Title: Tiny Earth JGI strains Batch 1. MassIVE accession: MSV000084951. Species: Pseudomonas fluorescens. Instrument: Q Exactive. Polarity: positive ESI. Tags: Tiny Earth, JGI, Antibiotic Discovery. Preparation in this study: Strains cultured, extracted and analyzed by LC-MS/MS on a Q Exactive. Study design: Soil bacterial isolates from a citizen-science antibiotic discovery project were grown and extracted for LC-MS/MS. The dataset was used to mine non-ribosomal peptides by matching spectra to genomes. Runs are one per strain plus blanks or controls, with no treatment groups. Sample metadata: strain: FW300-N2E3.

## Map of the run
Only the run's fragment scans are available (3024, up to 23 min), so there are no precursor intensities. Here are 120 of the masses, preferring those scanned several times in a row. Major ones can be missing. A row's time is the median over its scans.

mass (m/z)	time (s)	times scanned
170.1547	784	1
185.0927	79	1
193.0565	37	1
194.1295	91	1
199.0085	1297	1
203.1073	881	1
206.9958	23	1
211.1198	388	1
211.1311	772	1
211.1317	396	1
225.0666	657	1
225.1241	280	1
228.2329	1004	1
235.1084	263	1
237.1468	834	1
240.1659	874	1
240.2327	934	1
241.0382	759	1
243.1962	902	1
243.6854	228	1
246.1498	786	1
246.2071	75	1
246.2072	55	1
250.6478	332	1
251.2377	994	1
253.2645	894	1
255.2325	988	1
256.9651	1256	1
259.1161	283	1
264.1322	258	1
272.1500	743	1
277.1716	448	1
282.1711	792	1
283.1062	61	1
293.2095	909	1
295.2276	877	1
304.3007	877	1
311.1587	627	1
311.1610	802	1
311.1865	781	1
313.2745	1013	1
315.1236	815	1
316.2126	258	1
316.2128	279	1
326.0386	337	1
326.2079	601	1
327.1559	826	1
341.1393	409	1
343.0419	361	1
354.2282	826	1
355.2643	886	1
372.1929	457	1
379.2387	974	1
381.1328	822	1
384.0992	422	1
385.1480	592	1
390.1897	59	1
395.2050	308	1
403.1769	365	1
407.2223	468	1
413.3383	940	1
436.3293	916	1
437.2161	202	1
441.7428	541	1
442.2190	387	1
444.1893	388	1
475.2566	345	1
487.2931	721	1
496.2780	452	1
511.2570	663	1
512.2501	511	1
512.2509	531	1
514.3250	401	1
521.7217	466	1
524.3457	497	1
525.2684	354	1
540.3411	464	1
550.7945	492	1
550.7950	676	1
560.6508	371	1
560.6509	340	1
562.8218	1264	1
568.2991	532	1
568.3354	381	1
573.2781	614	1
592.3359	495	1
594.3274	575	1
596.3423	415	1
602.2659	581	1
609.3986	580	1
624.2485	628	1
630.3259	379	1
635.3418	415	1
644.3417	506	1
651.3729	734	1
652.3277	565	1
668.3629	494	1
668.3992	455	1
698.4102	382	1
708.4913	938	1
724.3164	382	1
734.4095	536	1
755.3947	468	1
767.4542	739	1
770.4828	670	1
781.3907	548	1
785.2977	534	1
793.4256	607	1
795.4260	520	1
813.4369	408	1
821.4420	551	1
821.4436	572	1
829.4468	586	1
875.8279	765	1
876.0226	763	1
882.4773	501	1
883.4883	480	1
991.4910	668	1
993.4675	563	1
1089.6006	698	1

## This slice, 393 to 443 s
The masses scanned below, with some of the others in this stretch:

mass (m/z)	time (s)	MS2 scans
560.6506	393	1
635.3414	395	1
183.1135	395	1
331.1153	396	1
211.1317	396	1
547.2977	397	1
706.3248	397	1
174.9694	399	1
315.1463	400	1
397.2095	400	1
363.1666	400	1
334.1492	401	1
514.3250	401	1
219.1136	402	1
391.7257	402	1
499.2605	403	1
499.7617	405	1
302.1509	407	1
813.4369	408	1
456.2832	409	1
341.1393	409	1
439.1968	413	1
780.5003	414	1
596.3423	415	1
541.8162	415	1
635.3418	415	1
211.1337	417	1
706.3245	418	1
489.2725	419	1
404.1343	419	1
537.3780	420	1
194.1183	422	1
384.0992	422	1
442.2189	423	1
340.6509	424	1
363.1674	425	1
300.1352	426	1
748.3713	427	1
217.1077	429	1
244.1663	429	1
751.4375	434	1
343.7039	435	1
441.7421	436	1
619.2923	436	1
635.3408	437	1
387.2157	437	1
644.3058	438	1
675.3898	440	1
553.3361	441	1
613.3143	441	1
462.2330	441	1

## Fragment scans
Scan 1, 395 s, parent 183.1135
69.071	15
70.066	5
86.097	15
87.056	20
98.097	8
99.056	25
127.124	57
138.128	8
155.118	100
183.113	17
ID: Peaks explained: 155.118 C8H15N2O+, 127.124 C7H15N2+, 99.056 C4H7N2O+. Ion formula probably C9H15N2O2+.
Ranked candidates for C9H14N2O2 [M+H]+:
  Cyclo-(dehydroAla-Ile), C=C1NC(=O)C(C(C)CC)NC1=O: 8%
  Cyclo(dehydroala-Leu), C=C1NC(=O)C(CC(C)C)NC1=O: 5%
  something else: 87%

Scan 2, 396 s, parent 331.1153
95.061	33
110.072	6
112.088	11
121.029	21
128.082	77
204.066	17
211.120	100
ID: Low-mass fragments fit 128.082 C5H10N3O+, 112.088 C5H10N3+, 110.072 C5H8N3+, 95.061 C5H7N2+.

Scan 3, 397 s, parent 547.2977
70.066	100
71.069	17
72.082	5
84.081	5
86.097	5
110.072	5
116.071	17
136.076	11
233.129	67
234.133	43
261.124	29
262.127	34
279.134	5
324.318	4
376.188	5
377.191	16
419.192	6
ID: Low-mass fragments fit 136.076 C8H10NO+, 116.071 C5H10NO2+, 72.082 C4H10N+.

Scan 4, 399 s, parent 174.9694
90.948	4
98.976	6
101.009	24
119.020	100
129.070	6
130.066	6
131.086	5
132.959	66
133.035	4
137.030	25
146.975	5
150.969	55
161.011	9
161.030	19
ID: Probably not a sample metabolite as such: iron adduct ion, FeC4H7O4+.

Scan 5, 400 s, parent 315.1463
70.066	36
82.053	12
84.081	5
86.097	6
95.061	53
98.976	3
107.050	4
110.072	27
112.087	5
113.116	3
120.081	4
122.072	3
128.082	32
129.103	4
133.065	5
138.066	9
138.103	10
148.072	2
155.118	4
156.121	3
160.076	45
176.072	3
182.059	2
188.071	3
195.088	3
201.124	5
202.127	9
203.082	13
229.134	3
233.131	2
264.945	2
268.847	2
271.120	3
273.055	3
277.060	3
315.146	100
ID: Low-mass fragments fit 138.103 C7H12N3+, 138.066 C6H8N3O+, 128.082 C5H10N3O+, 110.072 C5H8N3+, 95.061 C5H7N2+. Commonly read as 110.072 (histidine immonium), though other structures fit.

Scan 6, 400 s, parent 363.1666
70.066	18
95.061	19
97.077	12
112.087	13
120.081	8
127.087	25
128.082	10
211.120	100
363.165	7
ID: Candidate ion formulas, none certain: C17H23N4O5+, score 0.37. Low-mass fragments fit 128.082 C5H10N3O+, 127.087 C6H11N2O+, 112.087 C5H10N3+, 97.077 C5H9N2+, 95.061 C5H7N2+.

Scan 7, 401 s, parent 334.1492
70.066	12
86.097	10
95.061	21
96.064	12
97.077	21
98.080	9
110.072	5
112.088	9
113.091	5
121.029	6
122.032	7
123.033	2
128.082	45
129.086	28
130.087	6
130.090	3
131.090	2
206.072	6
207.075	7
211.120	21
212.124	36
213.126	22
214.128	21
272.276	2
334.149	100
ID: Low-mass fragments fit 128.082 C5H10N3O+, 112.088 C5H10N3+, 97.077 C5H9N2+, 95.061 C5H7N2+, 86.097 C5H12N+. Commonly read as 86.097 (leucine or isoleucine immonium), though other structures fit.

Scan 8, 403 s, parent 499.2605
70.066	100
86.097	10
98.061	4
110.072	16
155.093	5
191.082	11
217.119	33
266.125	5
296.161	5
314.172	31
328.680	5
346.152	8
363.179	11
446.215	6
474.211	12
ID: Low-mass fragments fit 110.072 C5H8N3+, 86.097 C5H12N+. Commonly read as 110.072 (histidine immonium), though other structures fit.

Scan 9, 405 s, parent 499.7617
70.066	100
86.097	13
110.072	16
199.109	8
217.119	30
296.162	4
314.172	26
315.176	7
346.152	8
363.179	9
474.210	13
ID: Low-mass fragments fit 110.072 C5H8N3+, 86.097 C5H12N+. Commonly read as 110.072 (histidine immonium), though other structures fit.

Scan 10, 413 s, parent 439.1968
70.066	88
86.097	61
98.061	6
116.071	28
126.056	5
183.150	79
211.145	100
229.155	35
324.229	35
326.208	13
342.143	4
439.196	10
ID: Ion C21H28N4NaO5+, likely [M+Na]+ of C21H28N4O5; structure open. Another ion of the same compound would help confirm this.

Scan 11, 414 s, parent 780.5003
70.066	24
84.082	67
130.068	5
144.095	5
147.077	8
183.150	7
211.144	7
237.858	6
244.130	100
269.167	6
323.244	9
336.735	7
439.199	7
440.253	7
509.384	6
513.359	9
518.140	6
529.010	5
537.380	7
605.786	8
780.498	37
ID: Low-mass fragments fit 147.077 C5H11N2O3+, 84.082 C5H10N+. Commonly read as 84.082 (lysine or pipecolate immonium), though other structures fit.

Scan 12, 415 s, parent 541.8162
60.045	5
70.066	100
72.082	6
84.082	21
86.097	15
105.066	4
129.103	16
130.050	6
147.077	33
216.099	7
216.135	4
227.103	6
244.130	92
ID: Low-mass fragments fit 147.077 C5H11N2O3+, 130.050 C5H8NO3+, 129.103 C6H13N2O+, 86.097 C5H12N+, 84.082 C5H10N+. Commonly read as 84.082 (lysine or pipecolate immonium), though other structures fit.

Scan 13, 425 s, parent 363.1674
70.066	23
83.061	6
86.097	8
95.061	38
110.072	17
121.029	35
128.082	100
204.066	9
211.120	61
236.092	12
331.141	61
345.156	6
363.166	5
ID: Assigned product ions: 331.141 C16H19N4O4+, 211.120 C9H15N4O2+, 128.082 C5H10N3O+, 95.061 C5H7N2+. Ion formula probably C17H23N4O5+.

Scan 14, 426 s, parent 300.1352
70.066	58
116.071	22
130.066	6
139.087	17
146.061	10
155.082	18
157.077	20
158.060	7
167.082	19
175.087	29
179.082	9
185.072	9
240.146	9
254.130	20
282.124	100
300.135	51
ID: Tentatively O=C1C2CC3(O)c4ccccc4NC3N2C(=O)C2CCCN12 or a related isomer (C16H17N3O3, [M+H]+).

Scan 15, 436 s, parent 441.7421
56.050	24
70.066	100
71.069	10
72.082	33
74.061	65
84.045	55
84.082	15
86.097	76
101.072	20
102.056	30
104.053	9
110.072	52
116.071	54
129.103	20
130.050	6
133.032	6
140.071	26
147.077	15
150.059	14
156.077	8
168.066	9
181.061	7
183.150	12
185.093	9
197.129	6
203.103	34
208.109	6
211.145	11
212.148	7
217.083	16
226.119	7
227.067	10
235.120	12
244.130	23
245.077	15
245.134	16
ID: Low-mass fragments fit 116.071 C5H10NO2+, 110.072 C5H8N3+, 102.056 C4H8NO2+, 86.097 C5H12N+, 84.045 C4H6NO+. Commonly read as 110.072 (histidine immonium), 86.097 (leucine or isoleucine immonium), 84.045 (glutamate or glutamine fragment), though other structures fit.

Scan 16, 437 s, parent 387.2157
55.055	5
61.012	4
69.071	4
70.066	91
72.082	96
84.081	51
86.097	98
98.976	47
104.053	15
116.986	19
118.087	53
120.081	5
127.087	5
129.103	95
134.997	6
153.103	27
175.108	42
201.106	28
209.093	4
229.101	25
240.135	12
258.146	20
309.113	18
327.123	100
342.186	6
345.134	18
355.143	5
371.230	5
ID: Low-mass fragments fit 153.103 C8H13N2O+, 129.103 C6H13N2O+, 118.087 C5H12NO2+, 86.097 C5H12N+, 84.081 C5H10N+. Commonly read as 86.097 (leucine or isoleucine immonium), 84.081 (lysine or pipecolate immonium), though other structures fit.

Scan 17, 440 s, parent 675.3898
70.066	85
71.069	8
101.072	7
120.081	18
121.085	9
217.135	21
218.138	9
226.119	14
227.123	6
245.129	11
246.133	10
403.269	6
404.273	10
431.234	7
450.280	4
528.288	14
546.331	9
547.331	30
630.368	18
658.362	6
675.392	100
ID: Mass differences fit CH3NO to 630.368. Low-mass fragments fit 120.081 C8H10N+, 101.072 C4H9N2O+. Commonly read as 120.081 (phenylalanine immonium), though other structures fit.

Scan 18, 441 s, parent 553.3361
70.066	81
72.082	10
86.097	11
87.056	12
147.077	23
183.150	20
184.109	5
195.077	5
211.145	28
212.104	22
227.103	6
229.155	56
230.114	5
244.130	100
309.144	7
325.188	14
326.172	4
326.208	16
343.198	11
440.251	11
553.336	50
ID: Ion C26H45N6O7+, likely [M+H]+ of C26H44N6O7; structure open.
Ranked candidates for C26H44N6O7 [M+H]+:
  CC(C)CC(N)C(=O)N1CCCC1C(=O)NC(C(=O)N1CCCC1C(=O)NC(CCC(N)=O)C(=O)O)C(C)C: 20%
  something else: 80%

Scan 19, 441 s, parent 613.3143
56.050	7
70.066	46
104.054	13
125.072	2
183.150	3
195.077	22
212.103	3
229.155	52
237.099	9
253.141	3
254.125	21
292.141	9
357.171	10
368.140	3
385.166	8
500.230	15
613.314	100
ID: Assigned product ions: 500.230 C20H34N7O6S+, 229.155 C11H21N2O3+, 104.054 C4H10NS+, 70.066 C4H8N+. Ion formula probably C26H45N8O7S+.

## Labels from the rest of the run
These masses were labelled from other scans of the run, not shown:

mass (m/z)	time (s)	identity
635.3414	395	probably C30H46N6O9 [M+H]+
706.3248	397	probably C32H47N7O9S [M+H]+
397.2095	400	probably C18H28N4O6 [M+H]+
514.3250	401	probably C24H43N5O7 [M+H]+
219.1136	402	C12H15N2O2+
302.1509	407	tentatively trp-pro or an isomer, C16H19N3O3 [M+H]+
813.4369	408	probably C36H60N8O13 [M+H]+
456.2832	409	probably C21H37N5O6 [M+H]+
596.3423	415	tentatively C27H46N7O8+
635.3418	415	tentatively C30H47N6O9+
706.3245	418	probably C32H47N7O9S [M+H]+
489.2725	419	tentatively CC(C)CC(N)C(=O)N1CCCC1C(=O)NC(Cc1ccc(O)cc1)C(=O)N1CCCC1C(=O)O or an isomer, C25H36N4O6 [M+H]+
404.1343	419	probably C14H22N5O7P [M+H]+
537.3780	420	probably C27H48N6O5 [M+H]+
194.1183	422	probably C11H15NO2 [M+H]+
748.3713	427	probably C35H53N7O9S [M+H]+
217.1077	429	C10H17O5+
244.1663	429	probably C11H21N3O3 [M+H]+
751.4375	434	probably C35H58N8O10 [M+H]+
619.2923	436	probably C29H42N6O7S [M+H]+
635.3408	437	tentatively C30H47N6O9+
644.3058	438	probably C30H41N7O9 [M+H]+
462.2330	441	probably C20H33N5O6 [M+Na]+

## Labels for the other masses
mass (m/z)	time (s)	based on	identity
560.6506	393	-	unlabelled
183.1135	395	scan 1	tentatively C9H15N2O2+
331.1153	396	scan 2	unlabelled
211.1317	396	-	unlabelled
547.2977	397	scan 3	unlabelled
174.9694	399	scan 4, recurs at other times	probably an iron adduct ion (perhaps background, or a peak's tail)
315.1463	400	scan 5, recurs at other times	unlabelled (perhaps background, or a peak's tail)
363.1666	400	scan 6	unlabelled
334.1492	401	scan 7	unlabelled
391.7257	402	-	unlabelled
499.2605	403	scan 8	unlabelled
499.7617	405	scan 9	unlabelled
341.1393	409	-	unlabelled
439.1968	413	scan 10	probably C21H28N4O5 [M+Na]+
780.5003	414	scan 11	unlabelled
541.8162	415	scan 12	unlabelled
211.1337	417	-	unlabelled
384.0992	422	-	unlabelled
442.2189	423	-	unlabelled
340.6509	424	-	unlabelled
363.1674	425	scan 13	tentatively C17H23N4O5+
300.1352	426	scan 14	tentatively O=C1C2CC3(O)c4ccccc4NC3N2C(=O)C2CCCN12 or an isomer, C16H17N3O3 [M+H]+
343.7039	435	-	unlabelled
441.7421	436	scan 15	unlabelled
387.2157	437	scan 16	unlabelled
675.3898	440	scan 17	unlabelled
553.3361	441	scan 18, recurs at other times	probably C26H44N6O7 [M+H]+ (perhaps background, or a peak's tail)
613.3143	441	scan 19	tentatively C26H45N8O7S+